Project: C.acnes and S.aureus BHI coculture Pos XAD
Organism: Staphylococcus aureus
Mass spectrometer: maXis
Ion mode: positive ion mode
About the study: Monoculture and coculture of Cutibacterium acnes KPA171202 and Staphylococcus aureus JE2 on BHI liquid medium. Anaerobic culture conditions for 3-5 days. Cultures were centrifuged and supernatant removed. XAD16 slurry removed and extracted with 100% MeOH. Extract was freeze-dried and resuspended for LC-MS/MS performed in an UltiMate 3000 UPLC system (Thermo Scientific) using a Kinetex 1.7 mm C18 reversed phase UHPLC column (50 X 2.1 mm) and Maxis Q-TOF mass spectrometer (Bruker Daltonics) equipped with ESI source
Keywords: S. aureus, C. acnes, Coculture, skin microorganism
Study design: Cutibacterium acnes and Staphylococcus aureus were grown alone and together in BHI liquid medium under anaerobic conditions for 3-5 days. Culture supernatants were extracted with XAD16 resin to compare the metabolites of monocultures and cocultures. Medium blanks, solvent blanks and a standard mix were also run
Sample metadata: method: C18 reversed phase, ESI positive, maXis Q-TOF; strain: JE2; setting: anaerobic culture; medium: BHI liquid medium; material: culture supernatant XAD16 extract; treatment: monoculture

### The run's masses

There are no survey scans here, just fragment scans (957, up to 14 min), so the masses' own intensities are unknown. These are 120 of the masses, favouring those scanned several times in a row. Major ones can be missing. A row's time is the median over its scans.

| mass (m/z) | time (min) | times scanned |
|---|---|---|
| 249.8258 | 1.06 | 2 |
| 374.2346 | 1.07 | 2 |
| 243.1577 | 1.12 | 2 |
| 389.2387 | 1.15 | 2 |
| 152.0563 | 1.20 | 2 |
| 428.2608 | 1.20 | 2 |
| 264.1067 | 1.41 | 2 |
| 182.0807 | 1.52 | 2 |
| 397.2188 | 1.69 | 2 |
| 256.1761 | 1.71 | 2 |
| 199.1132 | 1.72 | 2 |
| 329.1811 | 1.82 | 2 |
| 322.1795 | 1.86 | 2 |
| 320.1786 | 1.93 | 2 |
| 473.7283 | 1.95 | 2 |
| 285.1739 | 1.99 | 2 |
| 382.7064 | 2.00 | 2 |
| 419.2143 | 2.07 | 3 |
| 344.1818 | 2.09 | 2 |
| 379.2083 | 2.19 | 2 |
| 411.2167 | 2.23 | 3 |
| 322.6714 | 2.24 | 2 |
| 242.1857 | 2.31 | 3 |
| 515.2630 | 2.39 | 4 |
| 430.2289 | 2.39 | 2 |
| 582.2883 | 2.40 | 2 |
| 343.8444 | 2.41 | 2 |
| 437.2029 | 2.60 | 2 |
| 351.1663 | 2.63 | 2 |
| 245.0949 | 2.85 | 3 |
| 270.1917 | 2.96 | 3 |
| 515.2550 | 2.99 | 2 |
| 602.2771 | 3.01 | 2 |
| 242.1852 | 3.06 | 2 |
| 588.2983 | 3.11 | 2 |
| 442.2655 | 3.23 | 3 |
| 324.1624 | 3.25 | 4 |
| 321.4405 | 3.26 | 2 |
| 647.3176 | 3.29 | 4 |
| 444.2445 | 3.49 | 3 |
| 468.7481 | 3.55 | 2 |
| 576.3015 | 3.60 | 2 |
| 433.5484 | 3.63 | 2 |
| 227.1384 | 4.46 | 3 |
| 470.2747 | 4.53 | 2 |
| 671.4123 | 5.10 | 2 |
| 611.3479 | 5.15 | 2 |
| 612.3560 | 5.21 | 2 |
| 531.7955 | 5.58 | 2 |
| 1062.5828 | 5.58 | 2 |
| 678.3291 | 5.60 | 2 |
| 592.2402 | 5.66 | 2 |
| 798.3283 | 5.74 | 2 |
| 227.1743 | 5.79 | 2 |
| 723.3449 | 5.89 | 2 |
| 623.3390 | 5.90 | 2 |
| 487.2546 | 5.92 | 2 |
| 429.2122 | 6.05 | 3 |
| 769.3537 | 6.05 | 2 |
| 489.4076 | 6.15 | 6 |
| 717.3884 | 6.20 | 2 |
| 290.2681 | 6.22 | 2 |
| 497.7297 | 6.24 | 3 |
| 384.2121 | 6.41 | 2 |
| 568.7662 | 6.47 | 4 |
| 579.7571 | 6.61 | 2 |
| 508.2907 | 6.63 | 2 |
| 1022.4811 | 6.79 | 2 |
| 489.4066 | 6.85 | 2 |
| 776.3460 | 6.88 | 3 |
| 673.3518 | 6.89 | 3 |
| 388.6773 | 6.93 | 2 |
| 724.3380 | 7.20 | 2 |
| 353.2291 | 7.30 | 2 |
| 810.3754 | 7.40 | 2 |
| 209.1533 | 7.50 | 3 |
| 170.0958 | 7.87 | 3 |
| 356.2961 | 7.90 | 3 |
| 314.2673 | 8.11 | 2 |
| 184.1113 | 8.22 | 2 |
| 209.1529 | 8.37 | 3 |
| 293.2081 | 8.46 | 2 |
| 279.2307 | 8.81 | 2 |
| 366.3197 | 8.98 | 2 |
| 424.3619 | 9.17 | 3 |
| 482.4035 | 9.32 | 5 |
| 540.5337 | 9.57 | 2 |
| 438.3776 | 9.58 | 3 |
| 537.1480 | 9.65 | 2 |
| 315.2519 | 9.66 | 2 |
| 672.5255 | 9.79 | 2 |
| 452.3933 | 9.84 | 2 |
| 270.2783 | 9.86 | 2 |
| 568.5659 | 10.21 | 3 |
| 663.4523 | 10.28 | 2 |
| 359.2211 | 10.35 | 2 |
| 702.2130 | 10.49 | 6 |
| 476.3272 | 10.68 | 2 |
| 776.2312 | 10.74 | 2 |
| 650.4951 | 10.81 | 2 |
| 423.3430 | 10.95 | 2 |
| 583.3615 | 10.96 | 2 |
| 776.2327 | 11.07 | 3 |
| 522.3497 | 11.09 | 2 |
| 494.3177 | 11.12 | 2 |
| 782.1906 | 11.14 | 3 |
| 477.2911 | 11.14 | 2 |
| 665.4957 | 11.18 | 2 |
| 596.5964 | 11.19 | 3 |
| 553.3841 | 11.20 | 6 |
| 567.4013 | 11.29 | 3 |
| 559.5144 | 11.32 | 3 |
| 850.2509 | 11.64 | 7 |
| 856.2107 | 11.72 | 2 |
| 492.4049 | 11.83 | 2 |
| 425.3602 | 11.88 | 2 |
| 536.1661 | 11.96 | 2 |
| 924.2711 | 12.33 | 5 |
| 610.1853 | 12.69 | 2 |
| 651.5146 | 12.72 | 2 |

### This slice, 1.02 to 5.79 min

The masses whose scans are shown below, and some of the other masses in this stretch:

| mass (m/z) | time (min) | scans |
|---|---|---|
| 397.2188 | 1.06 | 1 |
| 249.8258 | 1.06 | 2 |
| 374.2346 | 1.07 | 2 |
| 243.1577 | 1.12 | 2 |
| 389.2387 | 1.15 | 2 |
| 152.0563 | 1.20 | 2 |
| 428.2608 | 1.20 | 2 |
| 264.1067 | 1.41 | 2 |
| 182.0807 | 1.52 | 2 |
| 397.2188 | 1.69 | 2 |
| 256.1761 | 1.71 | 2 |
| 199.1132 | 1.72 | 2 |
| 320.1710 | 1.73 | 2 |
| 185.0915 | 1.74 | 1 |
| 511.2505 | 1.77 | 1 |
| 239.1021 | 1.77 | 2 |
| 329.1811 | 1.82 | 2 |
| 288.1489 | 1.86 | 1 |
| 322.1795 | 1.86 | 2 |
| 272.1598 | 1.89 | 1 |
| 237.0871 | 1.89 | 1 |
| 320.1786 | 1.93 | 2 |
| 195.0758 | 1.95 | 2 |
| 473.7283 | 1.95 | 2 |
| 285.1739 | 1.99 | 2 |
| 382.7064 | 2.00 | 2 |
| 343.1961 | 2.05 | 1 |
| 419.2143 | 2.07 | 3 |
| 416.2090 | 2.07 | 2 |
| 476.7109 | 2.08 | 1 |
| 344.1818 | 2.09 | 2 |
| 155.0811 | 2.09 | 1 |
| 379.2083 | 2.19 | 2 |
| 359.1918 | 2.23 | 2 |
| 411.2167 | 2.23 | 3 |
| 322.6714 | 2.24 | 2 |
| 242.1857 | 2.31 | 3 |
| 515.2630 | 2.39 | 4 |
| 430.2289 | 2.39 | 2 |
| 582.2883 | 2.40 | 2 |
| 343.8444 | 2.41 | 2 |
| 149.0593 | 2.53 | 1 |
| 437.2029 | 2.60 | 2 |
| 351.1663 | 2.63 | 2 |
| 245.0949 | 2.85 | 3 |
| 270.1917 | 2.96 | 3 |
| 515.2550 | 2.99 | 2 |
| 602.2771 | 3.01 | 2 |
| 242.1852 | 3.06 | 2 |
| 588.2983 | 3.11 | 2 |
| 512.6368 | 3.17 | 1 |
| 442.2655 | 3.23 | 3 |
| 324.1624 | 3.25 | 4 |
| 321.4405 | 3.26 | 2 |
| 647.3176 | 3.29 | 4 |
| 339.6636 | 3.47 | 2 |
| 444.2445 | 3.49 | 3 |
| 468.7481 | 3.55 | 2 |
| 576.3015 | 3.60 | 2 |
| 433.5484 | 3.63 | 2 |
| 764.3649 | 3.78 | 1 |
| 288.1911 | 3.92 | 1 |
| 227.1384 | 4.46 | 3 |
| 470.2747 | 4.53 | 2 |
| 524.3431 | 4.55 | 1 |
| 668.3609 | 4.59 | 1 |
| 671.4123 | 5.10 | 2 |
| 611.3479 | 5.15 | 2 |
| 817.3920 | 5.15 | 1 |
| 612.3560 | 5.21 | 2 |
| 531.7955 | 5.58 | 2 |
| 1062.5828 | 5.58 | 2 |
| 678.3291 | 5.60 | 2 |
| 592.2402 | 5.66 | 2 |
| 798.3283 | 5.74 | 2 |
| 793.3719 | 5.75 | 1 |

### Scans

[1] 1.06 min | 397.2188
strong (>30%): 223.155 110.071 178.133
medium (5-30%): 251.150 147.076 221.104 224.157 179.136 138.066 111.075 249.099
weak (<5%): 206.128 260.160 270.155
Tentatively CC(C)CC(NC(=O)C(N)Cc1cnc[nH]1)C(=O)NC(CCC(N)=O)C(=O)O or a related isomer (C17H28N6O5, [M+H]+). Likely class: Polypeptides.
Peak formulas, by exact mass: 270.155 C11H20N5O3+ | 260.160 C11H22N3O4+ | 251.150 C12H19N4O2+ | 223.155 C11H19N4O+ | 206.128 C11H16N3O+ | 178.133 C10H16N3+ | 147.076 C5H11N2O3+ | 138.066 C6H8N3O+ | 110.071 C5H8N3+
Structure candidates for C17H28N6O5 [M+H]+, most likely first: CC(C)CC(NC(=O)C(N)Cc1cnc[nH]1)C(=O)NC(CCC(N)=O)C(=O)O, p=0.10 | CCC(C)C(NC(=O)C(N)Cc1cnc[nH]1)C(=O)NC(CCC(N)=O)C(=O)O, p=0.04 | something else, p=0.86

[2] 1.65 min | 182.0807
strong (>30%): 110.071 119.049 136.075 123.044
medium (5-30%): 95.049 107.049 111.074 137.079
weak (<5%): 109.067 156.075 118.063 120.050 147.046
C9H11NO3, seen as [M+H]+; assigned to Tyrosine, NC(Cc1ccc(O)cc1)C(=O)O. Likely class: Carboxylic acids and derivatives.
Peak formulas, by exact mass: 136.075 C8H10NO+ tyrosine immonium | 123.044 C7H7O2+ (loss of C2H5NO) | 119.049 C8H7O+ (loss of CH5NO2) | 107.049 C7H7O+ hydroxybenzyl | 95.049 C6H7O+ (piece *c1ccc(O)cc1)
Structure candidates for C9H11NO3 [M+H]+, most likely first: Tyrosine, NC(Cc1ccc(O)cc1)C(=O)O, p=0.96 | something else, p=0.04

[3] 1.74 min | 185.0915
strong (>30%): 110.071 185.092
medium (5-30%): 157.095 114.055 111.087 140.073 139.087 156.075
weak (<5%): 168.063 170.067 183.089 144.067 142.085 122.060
Ion C8H13N2O3+, likely [M+H]+ of C8H12N2O3; structure open. This scan alone may not settle the call.
Peak formulas, by exact mass: 114.055 C5H8NO2+ (loss of C3H5NO)

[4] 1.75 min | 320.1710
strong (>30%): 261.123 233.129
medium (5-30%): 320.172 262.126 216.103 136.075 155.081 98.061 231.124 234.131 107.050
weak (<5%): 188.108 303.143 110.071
Tentatively N=C(N)NCCCC1NC(=O)C(Cc2ccc(O)cc2)NC1=O or a related isomer (C15H21N5O3, [M+H]+).
Peak formulas, by exact mass: 320.172 C15H22N5O3+ precursor | 303.143 C15H19N4O3+ (loss of NH3) | 261.123 C14H17N2O3+ (loss of CH5N3) | 233.129 C13H17N2O2+ (loss of C2H5N3O) | 231.124 C12H15N4O+ (loss of C3H7NO2) | 155.081 C7H11N2O2+ | 136.075 C8H10NO+

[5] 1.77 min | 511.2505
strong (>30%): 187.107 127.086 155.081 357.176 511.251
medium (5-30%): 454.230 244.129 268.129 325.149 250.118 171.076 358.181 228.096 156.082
Tentatively CC(NC(=O)C1CCCN1C(=O)CNC(=O)C1CC(O)CN1C(=O)C1CCCN1C(=O)CN)C(=O)O or a related isomer (C22H34N6O8, [M+H]+). Likely class: Polypeptides.
Peak formulas, by exact mass: 511.251 C22H35N6O8+ precursor | 454.230 C20H32N5O7+ (loss of C2H3NO) | 357.176 C15H25N4O6+ | 325.149 C14H21N4O5+ | 268.129 C12H18N3O4+ | 250.118 C12H16N3O3+ | 244.129 C10H18N3O4+ | 187.107 C8H15N2O3+ | 171.076 C7H11N2O3+ | 155.081 C7H11N2O2+ | 127.086 C6H11N2O+

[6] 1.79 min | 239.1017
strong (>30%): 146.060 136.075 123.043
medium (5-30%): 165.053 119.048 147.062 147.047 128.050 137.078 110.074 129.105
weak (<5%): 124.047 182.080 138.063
[M+H]+ of C11H14N2O4; probably Gly-Tyr, NCC(=O)NC(Cc1ccc(O)cc1)C(=O)O or a near isomer. Likely class: Carboxylic acids and derivatives.
Peak formulas, by exact mass: 182.080 C9H12NO3+ (loss of C2H3NO) | 165.053 C9H9O3+ (loss of C2H6N2O) | 146.060 C9H8NO+ (loss of C2H7NO3) | 136.075 C8H10NO+ | 128.050 C9H6N+ | 123.043 C7H7O2+ | 119.048 C8H7O+

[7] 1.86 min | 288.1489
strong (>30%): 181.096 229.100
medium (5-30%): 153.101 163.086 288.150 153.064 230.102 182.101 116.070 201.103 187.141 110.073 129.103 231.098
Ion C11H22N5O2S+, likely [M+H]+ of C11H21N5O2S; structure open.
Peak formulas, by exact mass: 288.150 C11H22N5O2S+ precursor | 229.100 C10H17N2O2S+ (loss of CH5N3) | 181.096 C9H13N2O2+ | 163.086 C9H11N2O+ | 153.101 C8H13N2O+ | 153.064 C5H7N5O+• | 129.103 C6H13N2O+ | 116.070 C5H10NO2+
Structure candidates for C11H21N5O2S [M+H]+, most likely first: CSCCC1NC(=O)C(CCCNC(=N)N)NC1=O (in silico), p=0.20 | something else, p=0.80

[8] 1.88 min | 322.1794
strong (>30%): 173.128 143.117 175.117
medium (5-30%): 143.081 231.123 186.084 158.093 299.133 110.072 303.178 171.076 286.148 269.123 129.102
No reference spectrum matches. Formula: undetermined. Low-mass fragments fit 143.081 C6H11N2O2+, 129.102 C6H13N2O+.

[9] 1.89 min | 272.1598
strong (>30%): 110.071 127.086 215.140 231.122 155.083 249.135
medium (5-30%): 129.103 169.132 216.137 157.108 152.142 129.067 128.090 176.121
Ion C12H22N3O4+, likely [M+H]+ of C12H21N3O4; structure open.

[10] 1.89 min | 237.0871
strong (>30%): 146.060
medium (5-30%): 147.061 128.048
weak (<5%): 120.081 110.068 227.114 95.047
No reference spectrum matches. Candidate ion formulas, none certain: C11H13N2O4+, score 0.58. The first would be C11H12N2O4 as [M+H]+. If C11H13N2O4+: peaks explained: 146.060 C9H8NO+, 120.081 C8H10N+.

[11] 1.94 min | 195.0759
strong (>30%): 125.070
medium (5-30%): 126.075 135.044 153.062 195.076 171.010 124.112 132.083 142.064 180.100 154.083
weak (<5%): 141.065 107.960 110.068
Ion C9H11N2O3+, likely [M+H]+ of C9H10N2O3; structure open.
Peak formulas, by exact mass: 195.076 C9H11N2O3+ precursor | 141.065 C6H9N2O2+ (loss of C3H2O) | 135.044 C8H7O2+ (loss of CH4N2O) | 125.070 C6H9N2O+ (loss of C3H2O2)
Structure candidates for C9H10N2O3 [M+H]+, most likely first: XK-90, CC(=O)NNc1ccc(O)c(C=O)c1, p=0.09 | CC(=O)NC1=CC(=O)C(N)=C(C)C1=O, p=0.08 | something else, p=0.83

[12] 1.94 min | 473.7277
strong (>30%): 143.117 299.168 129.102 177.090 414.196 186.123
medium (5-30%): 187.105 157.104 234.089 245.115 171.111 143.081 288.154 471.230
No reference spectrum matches. Formula: undetermined. Low-mass fragments fit 129.102 C6H13N2O+.

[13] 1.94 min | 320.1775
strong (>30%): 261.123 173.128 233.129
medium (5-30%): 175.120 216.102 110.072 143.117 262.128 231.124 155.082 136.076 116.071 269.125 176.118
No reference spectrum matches. Formula: undetermined. Low-mass fragments fit 136.076 C8H10NO+, 116.071 C5H10NO2+. Possible markers: 136.076 (tyrosine immonium).

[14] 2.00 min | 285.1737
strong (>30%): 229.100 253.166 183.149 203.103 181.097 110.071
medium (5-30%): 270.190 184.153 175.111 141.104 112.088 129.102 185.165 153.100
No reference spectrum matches. Formula: undetermined.

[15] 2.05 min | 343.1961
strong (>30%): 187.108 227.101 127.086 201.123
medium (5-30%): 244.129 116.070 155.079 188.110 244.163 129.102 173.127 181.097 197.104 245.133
Ion C15H27N4O5+, likely [M+H]+ of C15H26N4O5; structure open. Likely class: Polypeptides.
Peak formulas, by exact mass: 244.129 C10H18N3O4+ (loss of C5H9NO) | 227.101 C10H15N2O4+ | 201.123 C9H17N2O3+ | 181.097 C9H13N2O2+ | 173.127 C8H17N2O2+ | 129.102 C6H13N2O+ | 127.086 C6H11N2O+ | 116.070 C5H10NO2+
Structure candidates for C15H26N4O5 [M+H]+, most likely first: CC(NC(=O)C1CCCN1C(=O)CNC(=O)C(N)C(C)C)C(=O)O (in silico), p=0.12 | something else, p=0.88

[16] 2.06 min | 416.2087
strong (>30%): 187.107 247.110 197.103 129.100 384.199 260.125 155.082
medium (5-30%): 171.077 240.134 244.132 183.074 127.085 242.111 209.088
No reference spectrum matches. Formula: undetermined.

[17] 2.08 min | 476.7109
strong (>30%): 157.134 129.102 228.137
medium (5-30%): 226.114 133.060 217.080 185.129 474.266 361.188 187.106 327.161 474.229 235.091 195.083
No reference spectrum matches. Formula: undetermined. Low-mass fragments fit 157.134 C8H17N2O+, 129.102 C6H13N2O+.

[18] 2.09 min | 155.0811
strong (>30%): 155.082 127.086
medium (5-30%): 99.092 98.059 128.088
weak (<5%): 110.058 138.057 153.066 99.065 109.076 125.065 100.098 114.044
[M+H]+ of C7H10N2O2; probably Cyclo-prolylglycine, O=C1NCC(=O)N2CCCC12 or a near isomer. Likely class: Carboxylic acids and derivatives.
Peak formulas, by exact mass: 155.082 C7H11N2O2+ precursor | 127.086 C6H11N2O+ (loss of CO) | 109.076 C6H9N2+ (loss of CH2O2) | 99.092 C5H11N2+ (loss of C2O2) | 98.059 C5H8NO+ (loss of C2H3NO)

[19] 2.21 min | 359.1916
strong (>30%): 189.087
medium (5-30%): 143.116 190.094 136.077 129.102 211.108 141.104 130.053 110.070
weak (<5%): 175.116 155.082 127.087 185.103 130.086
Best ion formula, uncertain: C15H27N4O6+. Another ion of the same compound would help confirm this.
Peak formulas, by exact mass: 189.087 C7H13N2O4+ | 185.103 C7H13N4O2+ | 155.082 C7H11N2O2+ | 129.102 C6H13N2O+ | 127.087 C6H11N2O+ | 110.070 C5H8N3+

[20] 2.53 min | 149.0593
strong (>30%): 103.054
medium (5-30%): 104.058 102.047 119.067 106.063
Ion C9H9O2+, likely [M+H]+ of C9H8O2; structure open.
Peak formulas, by exact mass: 103.054 C8H7+ (loss of CH2O2) | 102.047 C8H6+•
Structure candidates for C9H8O2 [M+H]+, most likely first: Cinnamic acid, O=C(O)C=Cc1ccccc1, p=0.37 | something else, p=0.63

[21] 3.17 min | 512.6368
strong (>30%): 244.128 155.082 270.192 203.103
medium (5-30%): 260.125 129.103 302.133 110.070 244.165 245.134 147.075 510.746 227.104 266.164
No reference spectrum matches. Formula: undetermined. Low-mass fragments fit 129.103 C6H13N2O+, 110.070 C5H8N3+. Possible markers: 110.070 (histidine immonium).

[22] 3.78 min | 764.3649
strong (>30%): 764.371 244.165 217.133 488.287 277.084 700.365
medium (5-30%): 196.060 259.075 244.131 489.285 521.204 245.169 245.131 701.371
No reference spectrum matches. Formula: undetermined.

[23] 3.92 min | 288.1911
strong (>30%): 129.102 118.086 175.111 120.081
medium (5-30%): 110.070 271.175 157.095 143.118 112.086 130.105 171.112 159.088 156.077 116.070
Ion C13H26N3O4+, likely [M+H]+ of C13H25N3O4; structure open.
Peak formulas, by exact mass: 175.111 C12H15O+ | 171.112 C8H15N2O2+ | 143.118 C7H15N2O+ | 129.102 C6H13N2O+ | 118.086 C5H12NO2+ | 116.070 C5H10NO2+ | 112.086 C5H10N3+ | 110.070 C5H8N3+

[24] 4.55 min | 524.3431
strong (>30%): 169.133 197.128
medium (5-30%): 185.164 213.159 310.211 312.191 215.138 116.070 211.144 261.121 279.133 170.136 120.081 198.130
Ion C26H46N5O6+, likely [M+H]+ of C26H45N5O6; structure open. Likely class: Polypeptides.
Peak formulas, by exact mass: 312.191 C15H26N3O4+ | 310.211 C16H28N3O3+ | 279.133 C14H19N2O4+ | 215.138 C10H19N2O3+ | 213.159 C11H21N2O2+ | 211.144 C11H19N2O2+ | 197.128 C10H17N2O2+ | 185.164 C10H21N2O+ | 169.133 C9H17N2O+ | 120.081 C8H10N+ | 116.070 C5H10NO2+
Structure candidates for C26H45N5O6 [M+H]+, most likely first: CC(C)CC(NC(=O)C(N)C(C)C)C(=O)N1CCCC1C(=O)NC(C(=O)N1CCCC1C(=O)O)C(C)C, p=0.45 | CCC(C)C(NC(=O)C(N)C(C)C)C(=O)N1CCCC1C(=O)NC(C(=O)N1CCCC1C(=O)O)C(C)C (in silico), p=0.05 | something else, p=0.50

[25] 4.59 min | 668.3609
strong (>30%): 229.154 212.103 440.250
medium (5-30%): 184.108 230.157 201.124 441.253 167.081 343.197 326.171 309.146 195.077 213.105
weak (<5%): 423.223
Ion C30H50N7O10+, likely [M+H]+ of C30H49N7O10; structure open. Likely class: Peptidomimetics.
Peak formulas, by exact mass: 229.154 C11H21N2O3+ | 212.103 C9H14N3O3+ | 201.124 C9H17N2O3+ | 195.077 C9H11N2O3+ | 184.108 C8H14N3O2+ | 167.081 C8H11N2O2+

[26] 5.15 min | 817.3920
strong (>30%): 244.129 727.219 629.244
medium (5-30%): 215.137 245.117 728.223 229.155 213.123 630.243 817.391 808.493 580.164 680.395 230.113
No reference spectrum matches. Formula: undetermined.

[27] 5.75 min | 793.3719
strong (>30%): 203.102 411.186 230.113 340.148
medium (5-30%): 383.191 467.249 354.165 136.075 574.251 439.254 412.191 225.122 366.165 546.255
Ion C35H53N8O13+, likely [M+NH4]+ of C35H49N7O13; structure open.
Peak formulas, by exact mass: 225.122 C11H17N2O3+ | 136.075 C8H10NO+

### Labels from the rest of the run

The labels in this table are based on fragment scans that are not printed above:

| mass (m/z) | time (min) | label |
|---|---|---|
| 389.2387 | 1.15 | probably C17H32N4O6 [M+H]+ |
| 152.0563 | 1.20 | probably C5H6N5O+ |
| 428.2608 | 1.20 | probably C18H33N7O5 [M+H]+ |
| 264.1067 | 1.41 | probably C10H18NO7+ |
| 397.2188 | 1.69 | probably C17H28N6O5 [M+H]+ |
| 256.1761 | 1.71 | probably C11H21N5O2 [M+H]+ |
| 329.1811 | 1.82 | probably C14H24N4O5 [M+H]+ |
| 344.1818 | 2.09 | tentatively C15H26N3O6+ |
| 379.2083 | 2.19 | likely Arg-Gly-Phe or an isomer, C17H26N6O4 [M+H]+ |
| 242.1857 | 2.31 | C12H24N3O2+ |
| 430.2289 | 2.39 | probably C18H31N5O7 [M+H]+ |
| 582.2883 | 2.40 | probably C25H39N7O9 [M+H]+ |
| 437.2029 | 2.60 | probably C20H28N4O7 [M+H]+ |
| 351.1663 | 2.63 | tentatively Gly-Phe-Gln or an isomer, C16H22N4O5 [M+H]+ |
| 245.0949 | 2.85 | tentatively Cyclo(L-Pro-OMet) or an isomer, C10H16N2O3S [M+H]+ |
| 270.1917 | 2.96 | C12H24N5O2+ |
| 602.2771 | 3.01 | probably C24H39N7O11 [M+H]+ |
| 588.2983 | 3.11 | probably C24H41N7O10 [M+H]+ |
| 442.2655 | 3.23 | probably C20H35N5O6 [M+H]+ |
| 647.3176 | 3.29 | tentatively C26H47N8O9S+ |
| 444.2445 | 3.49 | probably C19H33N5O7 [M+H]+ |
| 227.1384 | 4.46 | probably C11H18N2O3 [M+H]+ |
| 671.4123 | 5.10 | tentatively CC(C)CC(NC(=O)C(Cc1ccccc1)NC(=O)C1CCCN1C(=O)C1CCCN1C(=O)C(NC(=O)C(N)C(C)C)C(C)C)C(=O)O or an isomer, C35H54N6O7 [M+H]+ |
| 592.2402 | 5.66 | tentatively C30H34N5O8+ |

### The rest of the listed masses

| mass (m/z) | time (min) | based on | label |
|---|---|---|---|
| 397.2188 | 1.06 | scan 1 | tentatively CC(C)CC(NC(=O)C(N)Cc1cnc[nH]1)C(=O)NC(CCC(N)=O)C(=O)O or an isomer, C17H28N6O5 [M+H]+ |
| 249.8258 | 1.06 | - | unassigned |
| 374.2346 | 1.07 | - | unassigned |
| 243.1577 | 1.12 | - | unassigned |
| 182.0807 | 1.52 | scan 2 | Tyrosine, C9H11NO3 [M+H]+ |
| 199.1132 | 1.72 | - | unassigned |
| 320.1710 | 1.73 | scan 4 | tentatively N=C(N)NCCCC1NC(=O)C(Cc2ccc(O)cc2)NC1=O or an isomer, C15H21N5O3 [M+H]+ |
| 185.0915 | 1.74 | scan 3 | probably C8H12N2O3 [M+H]+ |
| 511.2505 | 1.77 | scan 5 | tentatively CC(NC(=O)C1CCCN1C(=O)CNC(=O)C1CC(O)CN1C(=O)C1CCCN1C(=O)CN)C(=O)O or an isomer, C22H34N6O8 [M+H]+ |
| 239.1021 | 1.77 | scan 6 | likely Gly-Tyr or an isomer, C11H14N2O4 [M+H]+ |
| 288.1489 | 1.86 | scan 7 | probably C11H21N5O2S [M+H]+ |
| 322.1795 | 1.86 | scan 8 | unassigned |
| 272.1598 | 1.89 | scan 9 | probably C12H21N3O4 [M+H]+ |
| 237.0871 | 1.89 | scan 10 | unassigned |
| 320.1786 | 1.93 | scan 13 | unassigned |
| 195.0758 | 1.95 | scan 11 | probably C9H10N2O3 [M+H]+ |
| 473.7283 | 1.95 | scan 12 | unassigned |
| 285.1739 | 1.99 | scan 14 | unassigned |
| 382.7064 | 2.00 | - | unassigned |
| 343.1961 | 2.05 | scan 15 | probably C15H26N4O5 [M+H]+ |
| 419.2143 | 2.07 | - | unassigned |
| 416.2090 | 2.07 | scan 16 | unassigned |
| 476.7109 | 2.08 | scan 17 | unassigned |
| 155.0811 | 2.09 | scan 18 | likely Cyclo-prolylglycine or an isomer, C7H10N2O2 [M+H]+ |
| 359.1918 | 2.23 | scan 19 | tentatively C15H27N4O6+ |
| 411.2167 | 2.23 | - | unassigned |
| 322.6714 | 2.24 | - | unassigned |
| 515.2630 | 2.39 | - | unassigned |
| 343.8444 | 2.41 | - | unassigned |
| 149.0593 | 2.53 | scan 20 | probably C9H8O2 [M+H]+ |
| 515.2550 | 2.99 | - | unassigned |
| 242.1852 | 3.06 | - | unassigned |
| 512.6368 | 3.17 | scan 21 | unassigned |
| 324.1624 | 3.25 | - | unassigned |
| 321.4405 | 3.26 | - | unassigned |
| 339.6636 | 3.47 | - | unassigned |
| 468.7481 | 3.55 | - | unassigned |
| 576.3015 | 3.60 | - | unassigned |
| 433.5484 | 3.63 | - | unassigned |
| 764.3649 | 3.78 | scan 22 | unassigned |
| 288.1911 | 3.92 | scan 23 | probably C13H25N3O4 [M+H]+ |
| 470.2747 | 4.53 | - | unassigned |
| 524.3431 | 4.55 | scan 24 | probably C26H45N5O6 [M+H]+ |
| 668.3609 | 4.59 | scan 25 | probably C30H49N7O10 [M+H]+ |
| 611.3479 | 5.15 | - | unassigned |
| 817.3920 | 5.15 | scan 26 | unassigned |
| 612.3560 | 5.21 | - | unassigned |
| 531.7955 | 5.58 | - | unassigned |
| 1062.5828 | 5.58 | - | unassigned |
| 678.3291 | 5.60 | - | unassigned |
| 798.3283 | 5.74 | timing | probably [M+Na]+ of the molecule that gives 793.3719 (C35H49N7O13) |
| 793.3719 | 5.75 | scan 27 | probably C35H49N7O13 [M+NH4]+ |

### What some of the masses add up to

- At 5.75 min, 2 masses probably come from one molecule, C35H49N7O13: 793.3719 [M+NH4]+ and 798.3283 [M+Na]+.